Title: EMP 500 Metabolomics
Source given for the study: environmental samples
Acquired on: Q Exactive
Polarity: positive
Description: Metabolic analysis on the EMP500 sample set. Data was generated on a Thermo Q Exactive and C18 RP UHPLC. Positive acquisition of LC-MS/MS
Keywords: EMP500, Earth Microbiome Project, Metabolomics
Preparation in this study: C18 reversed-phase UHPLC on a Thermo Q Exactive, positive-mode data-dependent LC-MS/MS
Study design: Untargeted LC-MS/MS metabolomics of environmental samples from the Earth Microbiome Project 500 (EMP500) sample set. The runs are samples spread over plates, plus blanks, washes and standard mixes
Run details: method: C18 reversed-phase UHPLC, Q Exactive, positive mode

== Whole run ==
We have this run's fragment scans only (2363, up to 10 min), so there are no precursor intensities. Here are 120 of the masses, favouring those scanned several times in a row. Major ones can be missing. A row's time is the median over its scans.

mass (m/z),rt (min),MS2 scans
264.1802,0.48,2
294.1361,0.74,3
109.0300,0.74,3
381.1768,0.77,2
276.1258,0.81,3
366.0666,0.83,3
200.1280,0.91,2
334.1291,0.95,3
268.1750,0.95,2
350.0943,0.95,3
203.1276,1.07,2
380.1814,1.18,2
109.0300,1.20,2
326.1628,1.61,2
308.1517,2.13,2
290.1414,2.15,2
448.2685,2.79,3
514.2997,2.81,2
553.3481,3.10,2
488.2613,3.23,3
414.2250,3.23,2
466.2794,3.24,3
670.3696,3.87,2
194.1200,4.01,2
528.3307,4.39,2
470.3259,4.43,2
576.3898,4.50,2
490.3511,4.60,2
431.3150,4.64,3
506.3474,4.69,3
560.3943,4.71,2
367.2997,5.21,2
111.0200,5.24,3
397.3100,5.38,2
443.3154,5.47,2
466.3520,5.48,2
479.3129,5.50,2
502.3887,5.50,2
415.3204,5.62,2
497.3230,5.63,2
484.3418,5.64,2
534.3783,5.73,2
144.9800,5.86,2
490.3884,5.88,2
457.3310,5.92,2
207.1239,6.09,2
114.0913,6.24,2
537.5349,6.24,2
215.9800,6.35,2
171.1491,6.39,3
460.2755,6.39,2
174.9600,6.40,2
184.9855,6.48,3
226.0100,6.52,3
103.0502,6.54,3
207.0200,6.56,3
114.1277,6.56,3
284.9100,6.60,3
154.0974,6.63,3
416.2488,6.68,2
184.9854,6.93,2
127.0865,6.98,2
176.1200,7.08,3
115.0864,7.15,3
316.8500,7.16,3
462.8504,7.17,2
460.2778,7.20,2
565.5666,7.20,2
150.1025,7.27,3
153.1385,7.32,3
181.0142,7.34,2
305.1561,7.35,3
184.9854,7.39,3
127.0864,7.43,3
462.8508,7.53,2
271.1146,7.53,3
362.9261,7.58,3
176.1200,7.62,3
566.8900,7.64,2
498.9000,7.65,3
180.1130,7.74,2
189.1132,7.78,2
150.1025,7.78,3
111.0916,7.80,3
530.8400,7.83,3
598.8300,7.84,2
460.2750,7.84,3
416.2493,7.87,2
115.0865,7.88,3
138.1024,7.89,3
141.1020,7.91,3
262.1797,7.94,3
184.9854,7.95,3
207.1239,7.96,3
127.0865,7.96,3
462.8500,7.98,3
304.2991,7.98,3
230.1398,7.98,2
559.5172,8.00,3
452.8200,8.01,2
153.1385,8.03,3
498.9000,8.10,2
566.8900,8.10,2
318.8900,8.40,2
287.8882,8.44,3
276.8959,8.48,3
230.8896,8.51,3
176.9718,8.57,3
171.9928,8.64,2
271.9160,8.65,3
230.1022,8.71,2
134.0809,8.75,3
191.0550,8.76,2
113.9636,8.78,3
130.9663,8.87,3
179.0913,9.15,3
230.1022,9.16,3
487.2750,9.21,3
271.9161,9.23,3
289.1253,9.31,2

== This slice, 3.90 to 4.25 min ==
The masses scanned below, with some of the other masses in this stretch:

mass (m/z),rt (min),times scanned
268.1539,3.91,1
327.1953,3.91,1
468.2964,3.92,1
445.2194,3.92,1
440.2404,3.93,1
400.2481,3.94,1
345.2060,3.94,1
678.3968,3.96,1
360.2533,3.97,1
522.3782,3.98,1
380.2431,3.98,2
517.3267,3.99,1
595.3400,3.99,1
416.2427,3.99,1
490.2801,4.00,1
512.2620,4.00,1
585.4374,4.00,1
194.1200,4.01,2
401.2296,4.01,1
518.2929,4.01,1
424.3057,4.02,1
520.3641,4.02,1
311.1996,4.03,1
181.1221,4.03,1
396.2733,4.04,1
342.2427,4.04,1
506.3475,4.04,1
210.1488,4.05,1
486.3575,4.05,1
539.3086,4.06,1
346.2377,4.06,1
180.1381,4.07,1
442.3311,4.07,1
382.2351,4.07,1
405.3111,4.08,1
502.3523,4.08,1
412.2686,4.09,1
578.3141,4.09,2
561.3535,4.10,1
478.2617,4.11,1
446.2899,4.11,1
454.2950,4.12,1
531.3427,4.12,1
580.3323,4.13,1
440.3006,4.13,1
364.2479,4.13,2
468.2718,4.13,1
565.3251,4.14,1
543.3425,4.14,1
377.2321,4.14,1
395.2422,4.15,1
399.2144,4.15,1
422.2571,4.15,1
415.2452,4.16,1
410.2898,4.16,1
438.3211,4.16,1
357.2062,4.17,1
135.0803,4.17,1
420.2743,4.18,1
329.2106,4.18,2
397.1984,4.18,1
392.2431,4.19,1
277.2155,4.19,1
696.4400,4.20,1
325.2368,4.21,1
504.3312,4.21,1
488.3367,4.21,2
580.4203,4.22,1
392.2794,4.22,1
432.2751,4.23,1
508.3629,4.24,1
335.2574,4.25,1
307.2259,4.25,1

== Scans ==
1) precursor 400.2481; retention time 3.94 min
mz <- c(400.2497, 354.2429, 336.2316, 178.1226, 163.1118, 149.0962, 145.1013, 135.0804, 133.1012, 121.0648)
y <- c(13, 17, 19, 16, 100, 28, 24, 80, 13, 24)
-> Composition C24H34NO4+; not identified further. Estimated probability 1.00. Likely class: Prenol lipids.
Fragment ions:
  m/z 400.2497 C24H34NO4+ (precursor)
  m/z 354.2429 C23H32NO2+ (CH2O2 lost)
  m/z 336.2316 C23H30NO+ (CH2O2 + H2O lost)
  m/z 178.1226 C11H16NO+
  m/z 163.1118 C11H15O+
  m/z 149.0962 C10H13O+
  m/z 145.1013 C11H13+
  m/z 135.0804 C9H11O+
  m/z 133.1012 C10H13+
  m/z 121.0648 C8H9O+

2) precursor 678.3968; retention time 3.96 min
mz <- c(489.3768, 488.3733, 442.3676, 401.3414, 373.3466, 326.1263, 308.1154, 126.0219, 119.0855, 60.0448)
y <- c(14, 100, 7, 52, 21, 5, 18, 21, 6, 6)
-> By mass alone: 119.0855 C9H11+, 60.0448 C2H6NO+. Formula: undetermined. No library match.

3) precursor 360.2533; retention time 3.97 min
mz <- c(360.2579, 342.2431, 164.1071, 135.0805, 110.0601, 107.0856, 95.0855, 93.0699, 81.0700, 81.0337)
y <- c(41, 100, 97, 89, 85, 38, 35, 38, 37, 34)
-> C22H34NO3+; most likely C22H33NO3 as [M+H]+. No structure assigned. Estimated probability 0.89. Likely class: Prenol lipids.
Fragment ions:
  m/z 342.2431 C22H32NO2+ (H2O lost)
  m/z 164.1071 C10H14NO+ (C12H20O2 lost)
  m/z 135.0805 C9H11O+
  m/z 110.0601 C6H8NO+
  m/z 107.0856 C8H11+
  m/z 95.0855 C7H11+
  m/z 93.0699 C7H9+
  m/z 81.0700 C6H9+
  m/z 81.0337 C5H5O+

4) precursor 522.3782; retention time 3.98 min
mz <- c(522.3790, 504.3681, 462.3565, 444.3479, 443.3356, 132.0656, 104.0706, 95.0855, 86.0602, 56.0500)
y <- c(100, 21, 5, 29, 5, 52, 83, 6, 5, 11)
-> C30H52NO6+; most likely C30H51NO6 as [M+H]+. No structure assigned. Estimated probability 0.82.
Fragment ions:
  m/z 522.3790 C30H52NO6+ (precursor)
  m/z 504.3681 C30H50NO5+ (H2O lost)
  m/z 462.3565 C28H48NO4+ (C2H4O2 lost)
  m/z 444.3479 C28H46NO3+ (C2H6O3 lost)
  m/z 443.3356 C25H47O6+ (C5H5N lost)
  m/z 132.0656 C5H10NO3+
  m/z 104.0706 C4H10NO2+
  m/z 95.0855 C7H11+
  m/z 86.0602 C4H8NO+
  m/z 56.0500 C3H6N+

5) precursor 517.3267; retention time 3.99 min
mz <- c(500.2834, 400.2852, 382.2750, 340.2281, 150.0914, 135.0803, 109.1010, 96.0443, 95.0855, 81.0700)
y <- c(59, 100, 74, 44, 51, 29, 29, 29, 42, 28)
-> Composition C29H45N2O6+; not identified further. Estimated probability 0.99.
Fragment ions:
  m/z 400.2852 C25H38NO3+ (C4H7NO3 lost)
  m/z 382.2750 C25H36NO2+ (C4H9NO4 lost)
  m/z 340.2281 C22H30NO2+ (C7H15NO4 lost)
  m/z 150.0914 C9H12NO+
  m/z 135.0803 C9H11O+
  m/z 109.1010 C8H13+
  m/z 96.0443 C5H6NO+
  m/z 95.0855 C7H11+
  m/z 81.0700 C6H9+

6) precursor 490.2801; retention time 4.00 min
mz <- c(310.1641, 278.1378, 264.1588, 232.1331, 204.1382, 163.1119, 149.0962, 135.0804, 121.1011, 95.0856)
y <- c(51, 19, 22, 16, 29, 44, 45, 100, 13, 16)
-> Composition C27H40NO7+; not identified further. Estimated probability 0.96.
Fragment ions:
  m/z 310.1641 C16H24NO5+ (C11H16O2 lost)
  m/z 278.1378 C15H20NO4+
  m/z 264.1588 C15H22NO3+
  m/z 232.1331 C14H18NO2+
  m/z 204.1382 C13H18NO+
  m/z 163.1119 C11H15O+
  m/z 149.0962 C10H13O+
  m/z 135.0804 C9H11O+
  m/z 121.1011 C9H13+
  m/z 95.0856 C7H11+
Chance of each structure for C27H39NO7 [M+H]+:
  Isomigrastatin, COC1C=CCCC=CC(=O)OC(C(C)=CC(C)C(=O)CCCC2CC(=O)N=C(O)C2)C(C)C1O (0.10)
  none of these (0.90)

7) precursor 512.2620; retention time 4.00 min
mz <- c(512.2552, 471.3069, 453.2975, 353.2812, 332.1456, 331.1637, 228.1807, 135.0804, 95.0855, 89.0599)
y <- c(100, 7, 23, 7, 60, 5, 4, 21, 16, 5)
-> By mass alone: 135.0804 C9H11O+, 95.0855 C7H11+, 89.0599 C4H9O2+. Formula: undetermined. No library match.

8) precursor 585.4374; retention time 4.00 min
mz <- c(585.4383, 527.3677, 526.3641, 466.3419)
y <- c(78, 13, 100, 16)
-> Neutral losses: C3H9N to 526.3641. Ranked ion formulas (unconfirmed): C34H57N4O4+ 0.11. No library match.

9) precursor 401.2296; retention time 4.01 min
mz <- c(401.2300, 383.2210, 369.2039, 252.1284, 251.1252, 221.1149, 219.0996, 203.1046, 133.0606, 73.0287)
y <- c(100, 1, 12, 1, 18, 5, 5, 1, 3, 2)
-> C22H34NaO5+; most likely C22H34O5 as [M+Na]+. No structure assigned. Estimated probability 0.94.
Fragment ions:
  m/z 401.2300 C22H34NaO5+ (precursor)
  m/z 383.2210 C22H32NaO4+ (H2O lost)
  m/z 369.2039 C21H30NaO4+ (CH4O lost)
  m/z 251.1252 C12H20NaO4+ (C10H14O lost)
  m/z 221.1149 C11H18NaO3+ (C11H16O2 lost)
  m/z 219.0996 C11H16NaO3+ (C11H18O2 lost)
  m/z 203.1046 C11H16NaO2+ (C11H18O3 lost)
  m/z 73.0287 C3H5O2+

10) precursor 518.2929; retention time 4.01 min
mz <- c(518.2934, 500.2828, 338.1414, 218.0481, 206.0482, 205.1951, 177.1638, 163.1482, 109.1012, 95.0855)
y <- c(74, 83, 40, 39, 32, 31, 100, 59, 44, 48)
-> Formula only (level 4): ion C29H44NO5S+; adduct uncertain.
Fragment ions:
  m/z 518.2934 C29H44NO5S+ (precursor)
  m/z 500.2828 C29H42NO4S+ (H2O lost)
  m/z 338.1414 C17H24NO4S+ (C12H20O lost)
  m/z 218.0481 C8H12NO4S+
  m/z 206.0482 C7H12NO4S+
  m/z 205.1951 C15H25+
  m/z 177.1638 C13H21+
  m/z 163.1482 C12H19+
  m/z 109.1012 C8H13+
  m/z 95.0855 C7H11+

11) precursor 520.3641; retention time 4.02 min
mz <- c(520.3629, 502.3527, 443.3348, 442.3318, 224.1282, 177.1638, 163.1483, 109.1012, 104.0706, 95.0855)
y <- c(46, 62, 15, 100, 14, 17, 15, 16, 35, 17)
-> Best ion formula, uncertain: C30H50NO6+. Estimated probability 0.82.
Fragment ions:
  m/z 520.3629 C30H50NO6+ (precursor)
  m/z 502.3527 C30H48NO5+ (H2O lost)
  m/z 442.3318 C28H44NO3+ (C2H6O3 lost)
  m/z 224.1282 C12H18NO3+
  m/z 177.1638 C13H21+
  m/z 163.1483 C12H19+
  m/z 109.1012 C8H13+
  m/z 104.0706 C4H10NO2+
  m/z 95.0855 C7H11+

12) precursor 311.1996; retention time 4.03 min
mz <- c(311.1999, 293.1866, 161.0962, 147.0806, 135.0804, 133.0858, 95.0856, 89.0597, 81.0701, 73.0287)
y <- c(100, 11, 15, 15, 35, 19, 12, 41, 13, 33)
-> Composition C21H27O2+; not identified further. Estimated probability 0.97.
Fragment ions:
  m/z 311.1999 C21H27O2+ (precursor)
  m/z 161.0962 C11H13O+ (C10H14O lost)
  m/z 147.0806 C10H11O+ (C11H16O lost)
  m/z 135.0804 C9H11O+ (C12H16O lost)
  m/z 95.0856 C7H11+
  m/z 81.0701 C6H9+
  m/z 73.0287 C3H5O2+

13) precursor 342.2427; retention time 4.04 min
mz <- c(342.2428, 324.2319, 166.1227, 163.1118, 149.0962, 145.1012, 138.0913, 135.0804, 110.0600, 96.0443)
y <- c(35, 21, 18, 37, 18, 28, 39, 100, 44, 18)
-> Comes out with scan 3, and the two masses fit one molecule, C22H33NO3, as [M+H]+ there and [M+H-H2O]+ here. So this ion is probably C22H32NO2+.
Fragment ions:
  m/z 342.2428 C22H32NO2+ (precursor)
  m/z 324.2319 C22H30NO+ (H2O lost)
  m/z 166.1227 C10H16NO+ (C12H16O lost)
  m/z 163.1118 C11H15O+ (C11H17NO lost)
  m/z 149.0962 C10H13O+ (C12H19NO lost)
  m/z 145.1012 C11H13+ (C11H19NO2 lost)
  m/z 138.0913 C8H12NO+
  m/z 135.0804 C9H11O+
  m/z 110.0600 C6H8NO+
  m/z 96.0443 C5H6NO+

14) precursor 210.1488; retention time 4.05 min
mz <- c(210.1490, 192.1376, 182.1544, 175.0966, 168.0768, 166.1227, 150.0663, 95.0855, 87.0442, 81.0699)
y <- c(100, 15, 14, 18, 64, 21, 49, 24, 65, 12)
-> Composition C12H20NO2+; not identified further. Estimated probability 0.99.
Fragment ions:
  m/z 210.1490 C12H20NO2+ (precursor)
  m/z 192.1376 C12H18NO+ (H2O lost)
  m/z 182.1544 C11H20NO+ (CO lost)
  m/z 166.1227 C10H16NO+ (C2H4O lost)
  m/z 95.0855 C7H11+ (C5H9NO2 lost)
  m/z 87.0442 C4H7O2+ (C8H13N lost)
  m/z 81.0699 C6H9+ (C6H11NO2 lost)

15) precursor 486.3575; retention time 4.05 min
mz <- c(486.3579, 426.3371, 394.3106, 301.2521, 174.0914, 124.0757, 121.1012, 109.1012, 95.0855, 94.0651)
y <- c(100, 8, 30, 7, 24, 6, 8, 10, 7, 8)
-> Composition C30H48NO4+; not identified further. Estimated probability 0.96.
Fragment ions:
  m/z 486.3579 C30H48NO4+ (precursor)
  m/z 426.3371 C28H44NO2+ (C2H4O2 lost)
  m/z 394.3106 C27H40NO+ (C3H8O3 lost)
  m/z 301.2521 C21H33O+ (C9H15NO3 lost)
  m/z 174.0914 C11H12NO+
  m/z 124.0757 C7H10NO+
  m/z 121.1012 C9H13+
  m/z 109.1012 C8H13+
  m/z 95.0855 C7H11+
  m/z 94.0651 C6H8N+

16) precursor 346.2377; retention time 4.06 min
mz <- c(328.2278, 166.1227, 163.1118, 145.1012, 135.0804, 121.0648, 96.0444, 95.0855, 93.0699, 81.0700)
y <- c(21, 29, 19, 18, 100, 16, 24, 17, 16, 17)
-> C21H32NO3+; most likely C21H31NO3 as [M+H]+. No structure assigned. Estimated probability 0.85.
Fragment ions:
  m/z 328.2278 C21H30NO2+ (H2O lost)
  m/z 166.1227 C10H16NO+ (C11H16O2 lost)
  m/z 163.1118 C11H15O+ (C10H17NO2 lost)
  m/z 145.1012 C11H13+
  m/z 135.0804 C9H11O+
  m/z 121.0648 C8H9O+
  m/z 96.0444 C5H6NO+
  m/z 95.0855 C7H11+
  m/z 93.0699 C7H9+
  m/z 81.0700 C6H9+

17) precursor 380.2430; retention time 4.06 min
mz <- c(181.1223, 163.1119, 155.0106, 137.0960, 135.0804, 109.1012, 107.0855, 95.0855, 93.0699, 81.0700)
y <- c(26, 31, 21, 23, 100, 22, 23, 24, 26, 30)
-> C21H34NO5+; most likely C21H30O5 as [M+NH4]+. No structure assigned. Estimated probability 0.97.
Fragment ions:
  m/z 181.1223 C11H17O2+ (C10H17NO3 lost)
  m/z 163.1119 C11H15O+
  m/z 137.0960 C9H13O+
  m/z 135.0804 C9H11O+
  m/z 109.1012 C8H13+
  m/z 107.0855 C8H11+
  m/z 95.0855 C7H11+
  m/z 93.0699 C7H9+
  m/z 81.0700 C6H9+
Chance of each structure for C21H30O5 [M+NH4]+:
  CC(=CCCC12CC(=O)OC1O2)CC(O)CC(C)CCCc1ccoc1 (0.09)
  CC(=CCCC1C(=O)OC2OC21)CC(O)CC(C)CCCc1ccoc1 (0.09)
  none of these (0.82)

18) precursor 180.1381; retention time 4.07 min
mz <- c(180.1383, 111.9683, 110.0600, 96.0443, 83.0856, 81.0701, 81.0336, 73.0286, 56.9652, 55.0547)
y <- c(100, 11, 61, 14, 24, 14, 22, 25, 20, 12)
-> Composition C11H18NO+; not identified further. Estimated probability 0.97.
Fragment ions:
  m/z 180.1383 C11H18NO+ (precursor)
  m/z 110.0600 C6H8NO+ (C5H10 lost)
  m/z 96.0443 C5H6NO+ (C6H12 lost)
  m/z 83.0856 C6H11+ (C5H7NO lost)
  m/z 81.0701 C6H9+ (C5H9NO lost)
  m/z 81.0336 C5H5O+ (C6H13N lost)
  m/z 55.0547 C4H7+ (C7H11NO lost)

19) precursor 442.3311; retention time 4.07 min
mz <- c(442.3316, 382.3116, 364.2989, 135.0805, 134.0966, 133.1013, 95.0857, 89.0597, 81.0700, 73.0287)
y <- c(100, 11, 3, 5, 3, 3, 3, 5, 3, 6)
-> Composition C28H44NO3+; not identified further. Estimated probability 0.99.
Fragment ions:
  m/z 442.3316 C28H44NO3+ (precursor)
  m/z 382.3116 C26H40NO+ (C2H4O2 lost)
  m/z 364.2989 C26H38N+ (C2H6O3 lost)
  m/z 135.0805 C9H11O+
  m/z 134.0966 C9H12N+
  m/z 133.1013 C10H13+
  m/z 95.0857 C7H11+
  m/z 81.0700 C6H9+
  m/z 73.0287 C3H5O2+

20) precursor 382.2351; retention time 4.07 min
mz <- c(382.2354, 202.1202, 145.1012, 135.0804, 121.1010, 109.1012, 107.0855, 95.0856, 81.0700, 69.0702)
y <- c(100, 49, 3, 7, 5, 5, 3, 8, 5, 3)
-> By mass alone: 145.1012 C11H13+, 135.0804 C9H11O+, 121.1010 C9H13+, 109.1012 C8H13+, 107.0855 C8H11+, 95.0856 C7H11+, 81.0700 C6H9+, 69.0702 C5H9+. Ranked ion formulas (unconfirmed): C17H37NO6P+ 0.09. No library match.

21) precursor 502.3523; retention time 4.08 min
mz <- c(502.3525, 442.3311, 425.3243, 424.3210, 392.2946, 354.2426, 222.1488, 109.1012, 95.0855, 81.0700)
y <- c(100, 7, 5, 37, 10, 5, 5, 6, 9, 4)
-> Composition C30H48NO5+; not identified further. Estimated probability 1.00.
Fragment ions:
  m/z 502.3525 C30H48NO5+ (precursor)
  m/z 442.3311 C28H44NO3+ (C2H4O2 lost)
  m/z 424.3210 C28H42NO2+ (C2H6O3 lost)
  m/z 392.2946 C27H38NO+
  m/z 354.2426 C23H32NO2+ (C7H16O3 lost)
  m/z 222.1488 C13H20NO2+
  m/z 109.1012 C8H13+
  m/z 95.0855 C7H11+
  m/z 81.0700 C6H9+

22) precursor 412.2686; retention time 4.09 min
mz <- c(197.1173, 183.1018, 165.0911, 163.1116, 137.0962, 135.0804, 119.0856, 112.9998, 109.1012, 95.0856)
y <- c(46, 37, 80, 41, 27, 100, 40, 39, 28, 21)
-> C22H38NO6+; most likely C22H34O6 as [M+NH4]+. No structure assigned. Estimated probability 0.99.
Fragment ions:
  m/z 197.1173 C11H17O3+
  m/z 183.1018 C10H15O3+
  m/z 165.0911 C10H13O2+
  m/z 163.1116 C11H15O+
  m/z 137.0962 C9H13O+
  m/z 135.0804 C9H11O+
  m/z 119.0856 C9H11+
  m/z 109.1012 C8H13+
  m/z 95.0856 C7H11+

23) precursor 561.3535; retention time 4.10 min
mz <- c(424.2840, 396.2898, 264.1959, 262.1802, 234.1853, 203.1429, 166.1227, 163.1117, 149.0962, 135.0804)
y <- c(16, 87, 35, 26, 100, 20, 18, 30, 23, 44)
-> Best ion formula, uncertain: C31H49N2O7+. Estimated probability 0.83.
Fragment ions:
  m/z 424.2840 C27H38NO3+ (C4H11NO4 lost)
  m/z 396.2898 C26H38NO2+ (C5H11NO5 lost)
  m/z 264.1959 C16H26NO2+
  m/z 262.1802 C16H24NO2+
  m/z 234.1853 C15H24NO+
  m/z 203.1429 C14H19O+
  m/z 166.1227 C10H16NO+
  m/z 163.1117 C11H15O+
  m/z 149.0962 C10H13O+
  m/z 135.0804 C9H11O+

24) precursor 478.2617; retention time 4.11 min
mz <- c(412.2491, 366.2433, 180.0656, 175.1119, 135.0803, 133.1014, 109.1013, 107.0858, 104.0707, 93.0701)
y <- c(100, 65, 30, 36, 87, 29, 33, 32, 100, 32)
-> C26H40NO5S+; most likely C26H39NO5S as [M+H]+. No structure assigned. Estimated probability 0.93.
Fragment ions:
  m/z 412.2491 C25H34NO4+
  m/z 366.2433 C24H32NO2+
  m/z 180.0656 C9H10NO3+
  m/z 175.1119 C12H15O+
  m/z 135.0803 C9H11O+
  m/z 133.1014 C10H13+
  m/z 109.1013 C8H13+
  m/z 107.0858 C8H11+
  m/z 104.0707 C4H10NO2+
  m/z 93.0701 C7H9+

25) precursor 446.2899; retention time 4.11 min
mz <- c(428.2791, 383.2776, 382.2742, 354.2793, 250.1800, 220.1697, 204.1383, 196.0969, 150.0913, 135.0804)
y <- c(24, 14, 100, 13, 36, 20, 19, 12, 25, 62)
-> Composition C26H40NO5+; not identified further. Estimated probability 1.00.
Fragment ions:
  m/z 428.2791 C26H38NO4+ (H2O lost)
  m/z 382.2742 C25H36NO2+ (CH2O2 + H2O lost)
  m/z 354.2793 C24H36NO+ (C2H4O4 lost)
  m/z 250.1800 C15H24NO2+ (C11H16O3 lost)
  m/z 220.1697 C14H22NO+
  m/z 204.1383 C13H18NO+
  m/z 196.0969 C10H14NO3+
  m/z 150.0913 C9H12NO+
  m/z 135.0804 C9H11O+

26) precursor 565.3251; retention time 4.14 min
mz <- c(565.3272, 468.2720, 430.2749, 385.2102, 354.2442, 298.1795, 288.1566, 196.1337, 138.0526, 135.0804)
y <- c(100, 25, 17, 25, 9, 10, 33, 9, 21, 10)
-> Composition C31H46N2NaO6+; not identified further. This ion alone may not settle the call. Estimated probability 0.92.
Fragment ions:
  m/z 565.3272 C31H46N2NaO6+ (precursor)
  m/z 468.2720 C26H39NNaO5+ (C5H7NO lost)
  m/z 430.2749 C29H36NO2+
  m/z 385.2102 C20H30N2NaO4+ (C11H16O2 lost)
  m/z 354.2442 C23H32NO2+
  m/z 298.1795 C19H24NO2+
  m/z 288.1566 C15H23NNaO3+
  m/z 196.1337 C11H18NO2+
  m/z 138.0526 C5H9NNaO2+
  m/z 135.0804 C9H11O+

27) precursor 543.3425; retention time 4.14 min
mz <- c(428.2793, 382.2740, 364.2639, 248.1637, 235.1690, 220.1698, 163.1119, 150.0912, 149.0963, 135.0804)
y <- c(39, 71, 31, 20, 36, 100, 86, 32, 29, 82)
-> Composition C31H47N2O6+; not identified further. Estimated probability 0.93.
Fragment ions:
  m/z 428.2793 C26H38NO4+ (C5H9NO2 lost)
  m/z 382.2740 C25H36NO2+ (C6H11NO4 lost)
  m/z 364.2639 C25H34NO+ (C6H13NO5 lost)
  m/z 248.1637 C15H22NO2+
  m/z 235.1690 C15H23O2+
  m/z 220.1698 C14H22NO+
  m/z 163.1119 C11H15O+
  m/z 150.0912 C9H12NO+
  m/z 149.0963 C10H13O+
  m/z 135.0804 C9H11O+

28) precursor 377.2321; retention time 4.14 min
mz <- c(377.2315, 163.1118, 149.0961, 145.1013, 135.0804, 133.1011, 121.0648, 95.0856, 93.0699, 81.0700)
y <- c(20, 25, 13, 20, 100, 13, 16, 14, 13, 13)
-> Comes out with scan 22, and the two masses fit one molecule, C22H34O6, as [M+NH4]+ there and [M+H-H2O]+ here. So this ion is probably C22H33O5+.
Fragment ions:
  m/z 377.2315 C22H33O5+ (precursor)
  m/z 163.1118 C11H15O+
  m/z 149.0961 C10H13O+
  m/z 145.1013 C11H13+
  m/z 135.0804 C9H11O+
  m/z 133.1011 C10H13+
  m/z 121.0648 C8H9O+
  m/z 95.0856 C7H11+
  m/z 93.0699 C7H9+
  m/z 81.0700 C6H9+

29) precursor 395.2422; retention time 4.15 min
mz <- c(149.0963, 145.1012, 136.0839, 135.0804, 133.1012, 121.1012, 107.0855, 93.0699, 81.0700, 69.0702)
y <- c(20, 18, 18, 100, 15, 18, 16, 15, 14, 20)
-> Comes out with scan 22, and the two masses fit one molecule, C22H34O6, as [M+NH4]+ there and [M+H]+ here. So this ion is probably C22H35O6+.
Fragment ions:
  m/z 149.0963 C10H13O+
  m/z 145.1012 C11H13+
  m/z 135.0804 C9H11O+
  m/z 133.1012 C10H13+
  m/z 121.1012 C9H13+
  m/z 107.0855 C8H11+
  m/z 93.0699 C7H9+
  m/z 81.0700 C6H9+
  m/z 69.0702 C5H9+

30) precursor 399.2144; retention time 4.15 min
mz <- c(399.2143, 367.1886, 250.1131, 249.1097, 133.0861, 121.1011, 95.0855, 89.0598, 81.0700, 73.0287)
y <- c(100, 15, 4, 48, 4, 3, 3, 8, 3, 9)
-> C22H32NaO5+; most likely C22H32O5 as [M+Na]+. No structure assigned. Estimated probability 0.99.
Fragment ions:
  m/z 399.2143 C22H32NaO5+ (precursor)
  m/z 367.1886 C21H28NaO4+ (CH4O lost)
  m/z 249.1097 C12H18NaO4+ (C10H14O lost)
  m/z 121.1011 C9H13+
  m/z 95.0855 C7H11+
  m/z 81.0700 C6H9+
  m/z 73.0287 C3H5O2+

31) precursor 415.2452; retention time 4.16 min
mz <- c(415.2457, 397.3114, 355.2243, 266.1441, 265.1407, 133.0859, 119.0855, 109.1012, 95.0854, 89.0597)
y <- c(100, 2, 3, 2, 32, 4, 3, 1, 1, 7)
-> C23H36NaO5+; most likely C23H36O5 as [M+Na]+. No structure assigned. Estimated probability 0.96.
Fragment ions:
  m/z 415.2457 C23H36NaO5+ (precursor)
  m/z 355.2243 C21H32NaO3+ (C2H4O2 lost)
  m/z 265.1407 C13H22NaO4+ (C10H14O lost)
  m/z 119.0855 C9H11+
  m/z 95.0854 C7H11+

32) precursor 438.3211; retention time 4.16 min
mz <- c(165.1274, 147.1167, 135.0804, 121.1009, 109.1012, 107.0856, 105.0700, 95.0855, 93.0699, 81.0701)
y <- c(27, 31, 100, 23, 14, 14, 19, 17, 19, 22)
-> Composition C25H44NO5+; not identified further. Estimated probability 0.93.
Fragment ions:
  m/z 165.1274 C11H17O+
  m/z 147.1167 C11H15+
  m/z 135.0804 C9H11O+
  m/z 121.1009 C9H13+
  m/z 109.1012 C8H13+
  m/z 107.0856 C8H11+
  m/z 105.0700 C8H9+
  m/z 95.0855 C7H11+
  m/z 93.0699 C7H9+
  m/z 81.0701 C6H9+

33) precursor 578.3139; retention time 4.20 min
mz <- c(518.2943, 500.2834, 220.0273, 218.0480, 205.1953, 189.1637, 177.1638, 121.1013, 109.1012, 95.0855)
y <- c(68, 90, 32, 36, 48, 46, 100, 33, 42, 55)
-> Best ion formula, uncertain: C31H48NO7S+. This ion alone may not settle the call. Estimated probability 0.55.
Fragment ions:
  m/z 518.2943 C29H44NO5S+ (C2H4O2 lost)
  m/z 500.2834 C29H42NO4S+ (C2H6O3 lost)
  m/z 220.0273 C7H10NO5S+
  m/z 218.0480 C8H12NO4S+
  m/z 205.1953 C15H25+
  m/z 189.1637 C14H21+
  m/z 177.1638 C13H21+
  m/z 121.1013 C9H13+
  m/z 109.1012 C8H13+
  m/z 95.0855 C7H11+

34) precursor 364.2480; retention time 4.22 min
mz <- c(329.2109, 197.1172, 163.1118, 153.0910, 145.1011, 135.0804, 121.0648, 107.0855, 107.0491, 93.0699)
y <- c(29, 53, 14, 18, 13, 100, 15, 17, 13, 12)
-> Composition C21H34NO4+; not identified further. Estimated probability 1.00.
Fragment ions:
  m/z 329.2109 C21H29O3+ (H2O + NH3 lost)
  m/z 197.1172 C11H17O3+ (C10H17NO lost)
  m/z 163.1118 C11H15O+
  m/z 153.0910 C9H13O2+
  m/z 145.1011 C11H13+
  m/z 135.0804 C9H11O+
  m/z 121.0648 C8H9O+
  m/z 107.0855 C8H11+
  m/z 107.0491 C7H7O+
  m/z 93.0699 C7H9+

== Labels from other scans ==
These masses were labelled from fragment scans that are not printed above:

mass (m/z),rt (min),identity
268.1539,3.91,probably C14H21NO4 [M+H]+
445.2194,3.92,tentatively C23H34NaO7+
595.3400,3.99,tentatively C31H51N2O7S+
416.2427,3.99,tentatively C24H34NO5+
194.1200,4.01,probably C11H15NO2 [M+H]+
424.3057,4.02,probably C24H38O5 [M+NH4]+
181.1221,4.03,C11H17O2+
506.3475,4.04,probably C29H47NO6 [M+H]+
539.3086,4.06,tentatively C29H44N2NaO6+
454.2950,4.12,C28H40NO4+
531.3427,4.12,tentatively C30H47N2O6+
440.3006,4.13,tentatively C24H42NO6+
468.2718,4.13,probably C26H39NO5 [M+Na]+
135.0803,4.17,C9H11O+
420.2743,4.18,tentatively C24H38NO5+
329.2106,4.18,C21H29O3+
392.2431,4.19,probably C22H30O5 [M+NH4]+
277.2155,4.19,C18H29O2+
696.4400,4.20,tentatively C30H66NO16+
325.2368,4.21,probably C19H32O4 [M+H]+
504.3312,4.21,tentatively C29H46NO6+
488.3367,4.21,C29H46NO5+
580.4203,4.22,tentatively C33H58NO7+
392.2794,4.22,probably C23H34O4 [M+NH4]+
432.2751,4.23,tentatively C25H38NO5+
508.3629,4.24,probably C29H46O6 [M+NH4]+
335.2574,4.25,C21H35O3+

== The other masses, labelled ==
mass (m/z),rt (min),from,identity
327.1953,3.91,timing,probably [M+H-2H2O]+ of the molecule that gives 380.2431 (C21H30O5)
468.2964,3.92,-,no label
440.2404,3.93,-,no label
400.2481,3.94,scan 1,C24H34NO4+
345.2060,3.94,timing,probably [M+H-H2O]+ of the molecule that gives 380.2431 (C21H30O5)
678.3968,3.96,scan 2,no label
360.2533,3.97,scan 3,probably C22H33NO3 [M+H]+
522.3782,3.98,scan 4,probably C30H51NO6 [M+H]+
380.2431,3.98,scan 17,probably C21H30O5 [M+NH4]+
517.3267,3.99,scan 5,C29H45N2O6+
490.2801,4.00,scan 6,C27H40NO7+
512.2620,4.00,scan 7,no label
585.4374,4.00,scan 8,no label
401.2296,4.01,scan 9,probably C22H34O5 [M+Na]+
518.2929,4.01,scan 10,C29H44NO5S+
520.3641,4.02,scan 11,tentatively C30H50NO6+
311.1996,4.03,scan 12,C21H27O2+
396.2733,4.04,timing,probably [M+NH4]+ of the molecule that gives 401.2296 (C22H34O5)
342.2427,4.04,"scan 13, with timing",probably [M+H-H2O]+ of the molecule that gives 360.2533 (C22H33NO3)
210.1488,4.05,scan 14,C12H20NO2+
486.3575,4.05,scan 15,C30H48NO4+
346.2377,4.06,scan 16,probably C21H31NO3 [M+H]+
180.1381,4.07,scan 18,C11H18NO+
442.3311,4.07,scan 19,C28H44NO3+
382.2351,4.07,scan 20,no label
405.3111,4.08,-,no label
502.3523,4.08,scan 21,C30H48NO5+
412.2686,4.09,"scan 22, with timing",probably [M+NH4]+ of the molecule that gives 395.2422 (C22H34O6)
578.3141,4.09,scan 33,tentatively C31H48NO7S+
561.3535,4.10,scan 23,tentatively C31H49N2O7+
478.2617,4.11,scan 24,probably C26H39NO5S [M+H]+
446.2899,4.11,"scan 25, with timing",probably [M+H]+ of the molecule that gives 468.2718 (C26H39NO5)
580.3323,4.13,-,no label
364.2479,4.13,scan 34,C21H34NO4+
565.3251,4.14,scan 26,probably C31H46N2NaO6+
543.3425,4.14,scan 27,C31H47N2O6+
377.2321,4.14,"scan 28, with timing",probably [M+H-H2O]+ of the molecule that gives 395.2422 (C22H34O6)
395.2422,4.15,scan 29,probably C22H34O6 [M+H]+
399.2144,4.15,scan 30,probably C22H32O5 [M+Na]+
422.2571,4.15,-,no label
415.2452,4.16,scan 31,probably C23H36O5 [M+Na]+
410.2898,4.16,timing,probably [M+NH4]+ of the molecule that gives 415.2452 (C23H36O5)
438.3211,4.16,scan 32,C25H44NO5+
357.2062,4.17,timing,probably [M+H-H2O]+ of the molecule that gives 392.2431 (C22H30O5)
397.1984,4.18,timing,probably [M+Na]+ of the molecule that gives 392.2431 (C22H30O5)
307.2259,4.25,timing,probably [M+H-H2O]+ of the molecule that gives 325.2368 (C19H32O4)

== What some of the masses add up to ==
- At 3.97 min, 2 masses probably come from one molecule, C22H33NO3: 360.2533 [M+H]+ and 342.2427 [M+H-H2O]+.
- At 3.98 min, 3 masses probably come from one molecule, C21H30O5: 380.2431 [M+NH4]+, 345.2060 [M+H-H2O]+ and 327.1953 [M+H-2H2O]+.
- At 4.01 min, 2 masses probably come from one molecule, C22H34O5: 401.2296 [M+Na]+ and 396.2733 [M+NH4]+.
- At 4.13 min, 2 masses probably come from one molecule, C26H39NO5: 468.2718 [M+Na]+ and 446.2899 [M+H]+.
- At 4.15 min, 3 masses probably come from one molecule, C22H34O6: 395.2422 [M+H]+, 412.2686 [M+NH4]+ and 377.2321 [M+H-H2O]+.
- At 4.16 min, 2 masses probably come from one molecule, C23H36O5: 415.2452 [M+Na]+ and 410.2898 [M+NH4]+.
- At 4.19 min, 3 masses probably come from one molecule, C22H30O5: 392.2431 [M+NH4]+, 397.1984 [M+Na]+ and 357.2062 [M+H-H2O]+.
- At 4.21 min, 2 masses probably come from one molecule, C19H32O4: 325.2368 [M+H]+ and 307.2259 [M+H-H2O]+.